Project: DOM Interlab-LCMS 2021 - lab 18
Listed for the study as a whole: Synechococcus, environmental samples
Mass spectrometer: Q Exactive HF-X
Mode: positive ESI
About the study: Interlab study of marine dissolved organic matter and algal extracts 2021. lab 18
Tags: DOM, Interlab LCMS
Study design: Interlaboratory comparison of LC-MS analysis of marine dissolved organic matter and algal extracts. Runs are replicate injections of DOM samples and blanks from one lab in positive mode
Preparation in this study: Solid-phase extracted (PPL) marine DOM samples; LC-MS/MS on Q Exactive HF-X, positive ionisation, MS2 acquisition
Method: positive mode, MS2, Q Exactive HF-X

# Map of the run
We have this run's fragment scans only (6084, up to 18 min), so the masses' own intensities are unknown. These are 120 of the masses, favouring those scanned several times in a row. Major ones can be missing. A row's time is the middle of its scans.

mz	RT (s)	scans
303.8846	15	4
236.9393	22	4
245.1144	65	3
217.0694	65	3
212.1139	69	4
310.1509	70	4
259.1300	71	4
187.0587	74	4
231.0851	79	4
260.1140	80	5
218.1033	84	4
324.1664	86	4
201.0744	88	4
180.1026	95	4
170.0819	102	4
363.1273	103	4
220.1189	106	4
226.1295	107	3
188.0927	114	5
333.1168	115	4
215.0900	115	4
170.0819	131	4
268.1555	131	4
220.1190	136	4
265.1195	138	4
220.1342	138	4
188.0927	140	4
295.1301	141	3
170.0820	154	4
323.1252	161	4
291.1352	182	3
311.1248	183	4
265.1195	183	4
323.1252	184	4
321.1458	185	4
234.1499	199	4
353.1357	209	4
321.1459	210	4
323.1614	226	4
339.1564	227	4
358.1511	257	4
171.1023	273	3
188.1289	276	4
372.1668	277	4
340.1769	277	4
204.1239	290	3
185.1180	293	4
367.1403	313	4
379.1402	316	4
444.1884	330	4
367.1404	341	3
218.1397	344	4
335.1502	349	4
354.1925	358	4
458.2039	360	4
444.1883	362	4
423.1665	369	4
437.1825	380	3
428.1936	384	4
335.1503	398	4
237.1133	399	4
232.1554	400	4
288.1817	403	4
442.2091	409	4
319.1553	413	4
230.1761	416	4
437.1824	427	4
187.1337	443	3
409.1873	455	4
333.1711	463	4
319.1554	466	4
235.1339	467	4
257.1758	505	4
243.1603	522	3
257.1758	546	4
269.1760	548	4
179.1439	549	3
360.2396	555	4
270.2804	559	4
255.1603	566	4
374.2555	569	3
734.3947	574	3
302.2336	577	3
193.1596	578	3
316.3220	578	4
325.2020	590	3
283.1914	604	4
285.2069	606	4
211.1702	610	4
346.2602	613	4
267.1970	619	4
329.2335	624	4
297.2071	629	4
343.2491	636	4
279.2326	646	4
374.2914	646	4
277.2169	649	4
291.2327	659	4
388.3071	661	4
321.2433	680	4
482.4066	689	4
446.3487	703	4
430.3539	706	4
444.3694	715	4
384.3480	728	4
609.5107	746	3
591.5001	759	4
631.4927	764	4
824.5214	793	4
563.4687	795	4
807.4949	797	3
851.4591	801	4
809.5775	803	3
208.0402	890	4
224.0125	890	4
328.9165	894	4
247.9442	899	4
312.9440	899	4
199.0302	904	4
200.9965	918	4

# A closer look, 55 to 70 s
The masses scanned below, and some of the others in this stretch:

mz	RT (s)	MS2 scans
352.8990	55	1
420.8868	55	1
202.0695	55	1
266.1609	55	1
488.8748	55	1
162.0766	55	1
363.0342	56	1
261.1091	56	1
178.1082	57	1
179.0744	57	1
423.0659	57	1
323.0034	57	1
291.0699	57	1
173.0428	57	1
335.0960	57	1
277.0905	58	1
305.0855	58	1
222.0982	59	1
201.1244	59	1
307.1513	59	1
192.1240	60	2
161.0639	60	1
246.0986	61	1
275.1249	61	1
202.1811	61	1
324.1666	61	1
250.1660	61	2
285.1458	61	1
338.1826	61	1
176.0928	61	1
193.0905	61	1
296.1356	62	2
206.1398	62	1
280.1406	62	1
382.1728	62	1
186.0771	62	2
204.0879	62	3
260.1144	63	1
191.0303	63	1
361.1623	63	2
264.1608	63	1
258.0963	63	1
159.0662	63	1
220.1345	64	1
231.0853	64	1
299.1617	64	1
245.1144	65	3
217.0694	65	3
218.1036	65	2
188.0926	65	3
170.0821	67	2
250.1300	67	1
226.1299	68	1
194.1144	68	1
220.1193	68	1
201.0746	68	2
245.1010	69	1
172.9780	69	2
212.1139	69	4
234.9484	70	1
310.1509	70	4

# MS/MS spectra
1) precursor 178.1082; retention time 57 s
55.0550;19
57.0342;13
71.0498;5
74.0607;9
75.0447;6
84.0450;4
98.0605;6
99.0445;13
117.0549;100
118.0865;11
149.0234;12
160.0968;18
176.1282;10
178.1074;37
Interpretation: Likely formula C7H15NO4 ([M+H]+, ion C7H16NO4+). Confidence 0.83.
Assigned peaks: 178.1074 C7H16NO4+ precursor; 160.0968 C7H14NO3+ loss of H2O; 118.0865 C5H12NO2+ loss of C2H4O2; 117.0549 C5H9O3+ loss of C2H7NO; 99.0445 C5H7O2+; 98.0605 C5H8NO+; 84.0450 C4H6NO+; 75.0447 C3H7O2+; 74.0607 C3H8NO+; 71.0498 C4H7O+; 57.0342 C3H5O+; 55.0550 C4H7+

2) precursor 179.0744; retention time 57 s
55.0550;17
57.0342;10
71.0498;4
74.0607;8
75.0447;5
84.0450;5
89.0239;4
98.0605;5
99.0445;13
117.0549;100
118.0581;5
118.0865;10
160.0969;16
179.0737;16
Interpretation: C7H14O3S, [M+H]+: C[S+](C)CCC(O)CC(=O)[O-] or an isomer (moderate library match). Class: Organic acids and derivatives > Hydroxy acids and derivatives.
Assigned peaks: 179.0737 C7H15O3S+ precursor; 117.0549 C5H9O3+ loss of C2H6S; 99.0445 C5H7O2+; 89.0239 C3H5O3+ loss of C4H10S; 75.0447 C3H7O2+; 71.0498 C4H7O+; 57.0342 C3H5O+; 55.0550 C4H7+

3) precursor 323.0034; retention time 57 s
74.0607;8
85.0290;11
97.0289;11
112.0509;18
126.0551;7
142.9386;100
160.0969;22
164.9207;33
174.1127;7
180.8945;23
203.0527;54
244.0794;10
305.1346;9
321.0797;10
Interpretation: Mass differences fit C6H12O6 to 142.9386. Low-mass fragments fit 112.0509 C4H6N3O+, 97.0289 C5H5O2+, 85.0290 C4H5O2+, 74.0607 C3H8NO+. No confident formula. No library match.

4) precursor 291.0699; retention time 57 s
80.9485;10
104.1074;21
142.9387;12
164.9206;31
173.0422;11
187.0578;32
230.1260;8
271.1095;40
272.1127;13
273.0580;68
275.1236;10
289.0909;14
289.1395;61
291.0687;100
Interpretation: Mass differences fit H2O to 273.0580. No confident formula. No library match.

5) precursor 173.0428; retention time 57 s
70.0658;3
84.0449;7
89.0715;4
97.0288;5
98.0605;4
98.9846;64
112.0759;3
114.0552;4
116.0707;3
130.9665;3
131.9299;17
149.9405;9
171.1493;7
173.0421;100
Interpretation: No confident formula. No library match.

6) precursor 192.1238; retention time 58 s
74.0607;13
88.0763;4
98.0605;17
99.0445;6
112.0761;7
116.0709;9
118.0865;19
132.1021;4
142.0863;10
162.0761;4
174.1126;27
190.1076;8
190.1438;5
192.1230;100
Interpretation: Likely formula C8H17NO4 ([M+H]+, ion C8H18NO4+). Confidence 0.88.
Assigned peaks: 192.1230 C8H18NO4+ precursor; 174.1126 C8H16NO3+ loss of H2O; 162.0761 C6H12NO4+ loss of C2H6; 142.0863 C7H12NO2+; 132.1021 C6H14NO2+ loss of C2H4O2; 118.0865 C5H12NO2+ loss of C3H6O2; 116.0709 C5H10NO2+ loss of C3H8O2; 112.0761 C6H10NO+; 99.0445 C5H7O2+; 98.0605 C5H8NO+; 88.0763 C4H10NO+; 74.0607 C3H8NO+

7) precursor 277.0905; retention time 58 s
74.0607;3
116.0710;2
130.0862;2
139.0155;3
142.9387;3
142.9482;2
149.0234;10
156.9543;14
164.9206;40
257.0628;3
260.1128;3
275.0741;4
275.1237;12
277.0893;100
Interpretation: Tentative composition C9H18NaO8+. Another ion of the same compound would help confirm this.

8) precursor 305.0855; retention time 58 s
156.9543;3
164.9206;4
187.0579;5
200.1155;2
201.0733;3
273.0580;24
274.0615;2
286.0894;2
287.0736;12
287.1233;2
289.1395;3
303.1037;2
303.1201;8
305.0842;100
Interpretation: Tentative composition C10H18NaO9+. Confidence 0.57.
Assigned peaks: 305.0842 C10H18NaO9+ precursor; 287.0736 C10H16NaO8+ loss of H2O; 273.0580 C9H14NaO8+ loss of CH4O; 201.0733 C7H14NaO5+; 187.0579 C6H12NaO5+

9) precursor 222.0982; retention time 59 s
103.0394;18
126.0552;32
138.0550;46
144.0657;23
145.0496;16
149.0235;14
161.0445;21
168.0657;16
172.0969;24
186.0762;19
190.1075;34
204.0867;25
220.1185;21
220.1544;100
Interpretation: Likely formula C8H15NO6 ([M+H]+, ion C8H16NO6+). Confidence 1.00.
Assigned peaks: 204.0867 C8H14NO5+ loss of H2O; 186.0762 C8H12NO4+ loss of 2 H2O; 168.0657 C8H10NO3+ loss of 3 H2O; 161.0445 C6H9O5+ loss of C2H7NO; 145.0496 C6H9O4+ loss of C2H7NO2; 144.0657 C6H10NO3+ loss of C2H6O3; 138.0550 C7H8NO2+; 126.0552 C6H8NO2+; 103.0394 C4H7O3+

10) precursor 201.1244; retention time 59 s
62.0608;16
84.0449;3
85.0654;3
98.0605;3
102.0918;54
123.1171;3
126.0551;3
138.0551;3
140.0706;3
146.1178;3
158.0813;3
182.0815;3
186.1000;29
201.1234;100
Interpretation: The ion is C9H17N2O3+. Confidence 1.00.
Assigned peaks: 201.1234 C9H17N2O3+ precursor; 158.0813 C7H12NO3+ loss of C2H5N; 146.1178 C7H16NO2+ loss of C2HNO; 140.0706 C7H10NO2+ loss of C2H7NO; 138.0551 C7H8NO2+; 126.0551 C6H8NO2+ loss of C3H9NO; 102.0918 C5H12NO+ loss of C4H5NO2; 98.0605 C5H8NO+; 85.0654 C5H9O+; 84.0449 C4H6NO+; 62.0608 C2H8NO+

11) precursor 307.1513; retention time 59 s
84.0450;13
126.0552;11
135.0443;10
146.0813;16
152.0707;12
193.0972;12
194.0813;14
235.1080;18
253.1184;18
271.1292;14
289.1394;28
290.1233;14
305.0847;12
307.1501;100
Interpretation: Likely formula C12H22N2O7 ([M+H]+, ion C12H23N2O7+). Confidence 0.89.
Assigned peaks: 307.1501 C12H23N2O7+ precursor; 290.1233 C12H20NO7+ loss of NH3; 289.1394 C12H21N2O6+ loss of H2O; 271.1292 C12H19N2O5+ loss of 2 H2O; 253.1184 C12H17N2O4+ loss of 3 H2O; 235.1080 C12H15N2O3+; 194.0813 C10H12NO3+; 193.0972 C10H13N2O2+; 152.0707 C8H10NO2+; 146.0813 C6H12NO3+; 135.0443 C8H7O2+; 126.0552 C6H8NO2+; 84.0450 C4H6NO+

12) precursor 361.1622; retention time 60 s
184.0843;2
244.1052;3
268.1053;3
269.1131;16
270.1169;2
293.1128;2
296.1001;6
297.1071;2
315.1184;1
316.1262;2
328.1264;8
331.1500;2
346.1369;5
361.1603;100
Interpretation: Likely formula C15H24N2O8 ([M+H]+, ion C15H25N2O8+). Confidence 0.97. Likely class: Carboxylic acids and derivatives.
Assigned peaks: 361.1603 C15H25N2O8+ precursor; 346.1369 C14H22N2O8+•; 331.1500 C14H23N2O7+ loss of CH2O; 328.1264 C14H20N2O7+•; 315.1184 C13H19N2O7+ loss of C2H6O; 296.1001 C13H16N2O6+•; 293.1128 C14H17N2O5+; 269.1131 C12H17N2O5+ loss of C3H8O3; 268.1053 C12H16N2O5+•; 244.1052 C10H16N2O5+•

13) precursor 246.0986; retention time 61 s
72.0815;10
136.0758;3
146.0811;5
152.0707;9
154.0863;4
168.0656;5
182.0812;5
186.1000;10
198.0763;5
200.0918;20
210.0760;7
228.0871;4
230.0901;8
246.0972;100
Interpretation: The ion is C10H16NO6+. Confidence 0.93.
Assigned peaks: 246.0972 C10H16NO6+ precursor; 228.0871 C10H14NO5+ loss of H2O; 210.0760 C10H12NO4+ loss of 2 H2O; 200.0918 C9H14NO4+ loss of CH2O2; 198.0763 C9H12NO4+ loss of CH4O2; 182.0812 C9H12NO3+ loss of CH2O2 + H2O; 168.0656 C8H10NO3+ loss of C2H6O3; 154.0863 C8H12NO2+ loss of C2H4O4; 152.0707 C8H10NO2+ loss of C2H6O4; 146.0811 C6H12NO3+; 136.0758 C8H10NO+; 72.0815 C4H10N+

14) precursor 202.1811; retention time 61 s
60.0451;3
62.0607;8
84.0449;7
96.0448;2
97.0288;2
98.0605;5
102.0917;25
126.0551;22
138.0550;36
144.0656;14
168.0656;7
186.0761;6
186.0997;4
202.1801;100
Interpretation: The ion is C11H24NO2+. This scan alone may not settle the call.

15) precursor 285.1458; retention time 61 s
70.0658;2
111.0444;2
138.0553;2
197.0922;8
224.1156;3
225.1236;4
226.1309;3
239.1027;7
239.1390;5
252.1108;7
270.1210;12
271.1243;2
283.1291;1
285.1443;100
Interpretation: [M+H]+ of C13H20N2O5, probably Palythene, CC=CNC1=C(OC)C(=NCC(=O)O)CC(O)(CO)C1. Confidence 0.72. Likely class: Carboxylic acids and derivatives.
Possible structures for C13H20N2O5 [M+H]+ (probability): Palythene, CC=CNC1=C(OC)C(=NCC(=O)O)CC(O)(CO)C1 (0.72); not listed (0.28)
Assigned peaks: 285.1443 C13H21N2O5+ precursor; 270.1210 C12H18N2O5+•; 252.1108 C12H16N2O4+•; 239.1390 C12H19N2O3+ loss of CH2O2; 239.1027 C11H15N2O4+ loss of C2H6O; 226.1309 C11H18N2O3+•; 225.1236 C11H17N2O3+ (*N=C1CC(O)(CO)CC(NC=CC)=C1OC); 224.1156 C11H16N2O3+•; 197.0922 C9H13N2O3+ loss of C4H8O2; 138.0553 C7H8NO2+; 111.0444 C6H7O2+; 70.0658 C4H8N+

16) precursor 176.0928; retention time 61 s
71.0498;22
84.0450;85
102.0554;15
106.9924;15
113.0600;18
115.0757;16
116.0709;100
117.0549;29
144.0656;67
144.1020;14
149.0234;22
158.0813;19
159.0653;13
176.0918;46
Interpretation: The ion is C7H14NO4+. Confidence 1.00. Likely class: Carboxylic acids and derivatives.
Assigned peaks: 176.0918 C7H14NO4+ precursor; 159.0653 C7H11O4+ loss of NH3; 158.0813 C7H12NO3+ loss of H2O; 144.0656 C6H10NO3+ loss of CH4O; 117.0549 C5H9O3+ loss of C2H5NO; 116.0709 C5H10NO2+ loss of C2H4O2; 115.0757 C6H11O2+ loss of CH3NO2; 113.0600 C6H9O2+ loss of CH5NO2; 102.0554 C4H8NO2+ loss of C3H6O2; 84.0450 C4H6NO+ loss of C3H8O3; 71.0498 C4H7O+

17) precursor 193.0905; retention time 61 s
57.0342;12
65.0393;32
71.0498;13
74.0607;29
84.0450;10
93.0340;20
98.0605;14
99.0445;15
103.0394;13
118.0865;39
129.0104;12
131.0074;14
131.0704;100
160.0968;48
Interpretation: Likely formula C8H17O3S ([M]+, ion C8H17O3S+). Confidence 0.89.
Assigned peaks: 131.0704 C6H11O3+ loss of C2H6S; 103.0394 C4H7O3+ loss of C4H10S; 99.0445 C5H7O2+; 93.0340 C6H5O+; 71.0498 C4H7O+; 65.0393 C5H5+; 57.0342 C3H5O+

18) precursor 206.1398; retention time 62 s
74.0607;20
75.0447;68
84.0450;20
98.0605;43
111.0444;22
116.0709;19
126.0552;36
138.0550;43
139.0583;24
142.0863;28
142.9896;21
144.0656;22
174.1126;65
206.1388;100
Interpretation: Likely formula C9H19NO4 ([M+H]+, ion C9H20NO4+). Confidence 0.86.
Assigned peaks: 206.1388 C9H20NO4+ precursor; 174.1126 C8H16NO3+ loss of CH4O; 144.0656 C6H10NO3+; 142.0863 C7H12NO2+; 126.0552 C6H8NO2+; 116.0709 C5H10NO2+ loss of C4H10O2; 111.0444 C6H7O2+; 98.0605 C5H8NO+; 84.0450 C4H6NO+; 75.0447 C3H7O2+; 74.0607 C3H8NO+

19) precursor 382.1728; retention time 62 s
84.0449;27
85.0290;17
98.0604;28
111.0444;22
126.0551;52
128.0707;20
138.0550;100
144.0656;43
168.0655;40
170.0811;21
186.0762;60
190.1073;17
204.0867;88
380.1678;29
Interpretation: Likely formula C15H27NO10 ([M+H]+, ion C15H28NO10+). Confidence 0.97. Likely class: Organooxygen compounds.
Assigned peaks: 204.0867 C8H14NO5+; 190.1073 C8H16NO4+; 186.0762 C8H12NO4+; 170.0811 C8H12NO3+; 168.0655 C8H10NO3+; 144.0656 C6H10NO3+; 138.0550 C7H8NO2+; 128.0707 C6H10NO2+; 126.0551 C6H8NO2+; 111.0444 C6H7O2+; 98.0604 C5H8NO+; 85.0290 C4H5O2+; 84.0449 C4H6NO+

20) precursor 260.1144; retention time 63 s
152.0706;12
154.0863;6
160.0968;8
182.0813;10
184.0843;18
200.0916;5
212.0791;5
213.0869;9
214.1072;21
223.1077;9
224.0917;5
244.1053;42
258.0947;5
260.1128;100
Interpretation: The ion is C11H18NO6+. This scan alone may not settle the call.

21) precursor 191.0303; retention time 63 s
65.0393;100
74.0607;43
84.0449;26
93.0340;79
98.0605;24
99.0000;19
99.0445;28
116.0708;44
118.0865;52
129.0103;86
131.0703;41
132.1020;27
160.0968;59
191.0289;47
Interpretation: Low-mass fragments fit 99.0445 C5H7O2+, 93.0340 C6H5O+, 65.0393 C5H5+. No confident formula. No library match.

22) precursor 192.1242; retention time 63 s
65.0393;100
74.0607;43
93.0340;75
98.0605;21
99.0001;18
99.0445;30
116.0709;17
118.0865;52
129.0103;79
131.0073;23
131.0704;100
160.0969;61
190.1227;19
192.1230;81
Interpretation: Likely formula C8H17NO4 ([M+H]+, ion C8H18NO4+). Confidence 0.86.
Assigned peaks: 192.1230 C8H18NO4+ precursor; 160.0969 C7H14NO3+ loss of CH4O; 131.0704 C6H11O3+ loss of C2H7NO; 118.0865 C5H12NO2+ loss of C3H6O2; 116.0709 C5H10NO2+ loss of C3H8O2; 99.0445 C5H7O2+; 98.0605 C5H8NO+; 93.0340 C6H5O+; 74.0607 C3H8NO+; 65.0393 C5H5+

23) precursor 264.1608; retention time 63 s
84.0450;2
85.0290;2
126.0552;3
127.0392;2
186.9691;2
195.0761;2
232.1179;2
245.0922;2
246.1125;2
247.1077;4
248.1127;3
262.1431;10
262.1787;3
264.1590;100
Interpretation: Tentative composition C15H22NO3+.

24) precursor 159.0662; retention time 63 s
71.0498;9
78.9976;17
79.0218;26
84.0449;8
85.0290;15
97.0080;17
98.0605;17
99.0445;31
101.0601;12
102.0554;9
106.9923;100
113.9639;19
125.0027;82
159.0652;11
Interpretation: Tentative composition C7H11O4+. Much of the strong signal is not assigned to this ion.

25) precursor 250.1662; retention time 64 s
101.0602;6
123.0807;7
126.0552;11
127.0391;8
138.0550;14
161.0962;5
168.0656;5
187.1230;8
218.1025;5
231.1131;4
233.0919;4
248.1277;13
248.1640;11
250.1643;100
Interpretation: Low-mass fragments fit 101.0602 C5H9O2+. No confident formula. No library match.

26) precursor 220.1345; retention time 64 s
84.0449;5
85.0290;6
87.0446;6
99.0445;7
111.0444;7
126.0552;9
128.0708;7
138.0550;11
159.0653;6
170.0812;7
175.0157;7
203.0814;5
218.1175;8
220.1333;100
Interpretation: Tentative composition C13H18NO2+. Confidence 0.85.
Assigned peaks: 220.1333 C13H18NO2+ precursor; 138.0550 C7H8NO2+ loss of C6H10; 128.0708 C6H10NO2+ loss of C7H8; 126.0552 C6H8NO2+ loss of C7H10; 111.0444 C6H7O2+; 99.0445 C5H7O2+; 87.0446 C4H7O2+; 85.0290 C4H5O2+; 84.0449 C4H6NO+

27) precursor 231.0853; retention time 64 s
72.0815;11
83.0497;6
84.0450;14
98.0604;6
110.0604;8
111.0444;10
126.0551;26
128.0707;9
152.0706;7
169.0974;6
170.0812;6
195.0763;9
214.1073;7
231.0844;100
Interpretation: Low-mass fragments fit 98.0604 C5H8NO+, 84.0450 C4H6NO+, 83.0497 C5H7O+, 72.0815 C4H10N+. Often a marker: 84.0450 (glutamate or glutamine fragment); isomers are possible. No confident formula. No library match.

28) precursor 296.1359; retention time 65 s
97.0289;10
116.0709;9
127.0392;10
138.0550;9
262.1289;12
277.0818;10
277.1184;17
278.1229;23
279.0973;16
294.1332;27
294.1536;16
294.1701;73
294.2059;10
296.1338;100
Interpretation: The ion is C11H22NO8+. This scan alone may not settle the call.

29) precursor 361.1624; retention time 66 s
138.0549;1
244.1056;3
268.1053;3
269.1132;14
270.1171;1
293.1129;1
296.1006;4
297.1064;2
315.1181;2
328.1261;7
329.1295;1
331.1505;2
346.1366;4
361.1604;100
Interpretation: Likely formula C15H24N2O8 ([M+H]+, ion C15H25N2O8+). Confidence 0.95. Likely class: Carboxylic acids and derivatives.
Assigned peaks: 361.1604 C15H25N2O8+ precursor; 346.1366 C14H22N2O8+•; 331.1505 C14H23N2O7+ loss of CH2O; 328.1261 C14H20N2O7+•; 315.1181 C13H19N2O7+ loss of C2H6O; 296.1006 C13H16N2O6+•; 293.1129 C14H17N2O5+; 269.1132 C12H17N2O5+ loss of C3H8O3; 268.1053 C12H16N2O5+•; 244.1056 C10H16N2O5+•; 138.0549 C7H8NO2+

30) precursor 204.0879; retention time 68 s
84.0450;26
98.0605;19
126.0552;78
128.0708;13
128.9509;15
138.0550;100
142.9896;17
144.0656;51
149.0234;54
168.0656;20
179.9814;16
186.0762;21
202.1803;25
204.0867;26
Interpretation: Comes out with scan 9, and together they fit one molecule, C8H15NO6, as [M+H]+ there and [M+H-H2O]+ here. So this ion is probably C8H14NO5+.
Assigned peaks: 204.0867 C8H14NO5+ precursor; 186.0762 C8H12NO4+ loss of H2O; 168.0656 C8H10NO3+ loss of 2 H2O; 144.0656 C6H10NO3+ loss of C2H4O2; 138.0550 C7H8NO2+; 128.0708 C6H10NO2+ loss of C2H4O3; 126.0552 C6H8NO2+ loss of C2H6O3; 98.0605 C5H8NO+; 84.0450 C4H6NO+

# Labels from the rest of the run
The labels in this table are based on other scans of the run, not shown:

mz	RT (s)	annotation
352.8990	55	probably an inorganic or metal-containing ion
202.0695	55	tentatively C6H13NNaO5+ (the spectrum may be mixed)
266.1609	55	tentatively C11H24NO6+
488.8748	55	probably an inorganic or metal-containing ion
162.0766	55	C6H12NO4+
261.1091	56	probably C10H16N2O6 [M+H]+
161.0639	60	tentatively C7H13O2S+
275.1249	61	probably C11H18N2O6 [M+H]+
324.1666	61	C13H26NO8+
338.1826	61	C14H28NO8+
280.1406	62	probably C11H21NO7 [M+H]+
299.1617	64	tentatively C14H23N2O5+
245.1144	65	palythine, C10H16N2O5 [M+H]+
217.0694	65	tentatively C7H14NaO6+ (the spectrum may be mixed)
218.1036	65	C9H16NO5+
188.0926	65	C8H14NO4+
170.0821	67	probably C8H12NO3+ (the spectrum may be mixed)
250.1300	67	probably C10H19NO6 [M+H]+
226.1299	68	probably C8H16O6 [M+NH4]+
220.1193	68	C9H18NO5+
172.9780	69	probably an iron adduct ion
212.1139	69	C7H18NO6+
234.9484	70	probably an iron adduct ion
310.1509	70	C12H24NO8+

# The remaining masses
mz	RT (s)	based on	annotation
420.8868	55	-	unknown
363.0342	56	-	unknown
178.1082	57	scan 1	probably C7H15NO4 [M+H]+
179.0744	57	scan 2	tentatively C[S+](C)CCC(O)CC(=O)[O-] or an isomer, C7H14O3S [M+H]+
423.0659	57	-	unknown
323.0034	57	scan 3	unknown
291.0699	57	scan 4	unknown
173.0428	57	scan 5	unknown
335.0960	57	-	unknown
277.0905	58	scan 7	tentatively C9H18NaO8+
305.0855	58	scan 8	tentatively C10H18NaO9+
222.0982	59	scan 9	probably C8H15NO6 [M+H]+
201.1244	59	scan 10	C9H17N2O3+
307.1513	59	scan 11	probably C12H22N2O7 [M+H]+
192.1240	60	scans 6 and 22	probably C8H17NO4 [M+H]+
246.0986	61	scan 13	C10H16NO6+
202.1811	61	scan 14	probably C11H24NO2+
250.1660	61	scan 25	unknown
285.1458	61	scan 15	likely Palythene, C13H20N2O5 [M+H]+
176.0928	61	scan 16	C7H14NO4+
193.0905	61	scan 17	probably C8H17O3S [M]+
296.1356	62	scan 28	probably C11H22NO8+
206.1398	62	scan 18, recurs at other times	probably C9H19NO4 [M+H]+ (perhaps background, or a peak's tail)
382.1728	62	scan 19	probably C15H27NO10 [M+H]+
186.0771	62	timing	probably [M+H-2H2O]+ of the molecule that gives 222.0982 (C8H15NO6)
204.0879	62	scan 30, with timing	probably [M+H-H2O]+ of the molecule that gives 222.0982 (C8H15NO6)
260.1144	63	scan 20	probably C11H18NO6+
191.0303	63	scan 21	unknown
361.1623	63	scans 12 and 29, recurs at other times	probably C15H24N2O8 [M+H]+ (perhaps background, or a peak's tail)
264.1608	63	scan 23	tentatively C15H22NO3+
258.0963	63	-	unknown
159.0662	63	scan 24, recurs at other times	tentatively C7H11O4+ (the spectrum may be mixed) (perhaps background, or a peak's tail)
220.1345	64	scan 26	tentatively C13H18NO2+
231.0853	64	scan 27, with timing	probably [M+Na]+ of the molecule that gives 226.1299 (C8H16O6)
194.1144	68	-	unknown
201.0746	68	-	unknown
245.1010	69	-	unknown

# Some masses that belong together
- At 59 s, 3 masses probably come from one molecule, C8H15NO6: 222.0982 [M+H]+, 204.0879 [M+H-H2O]+ and 186.0771 [M+H-2H2O]+.
- At 68 s, 2 masses probably come from one molecule, C8H16O6: 226.1299 [M+NH4]+ and 231.0853 [M+Na]+.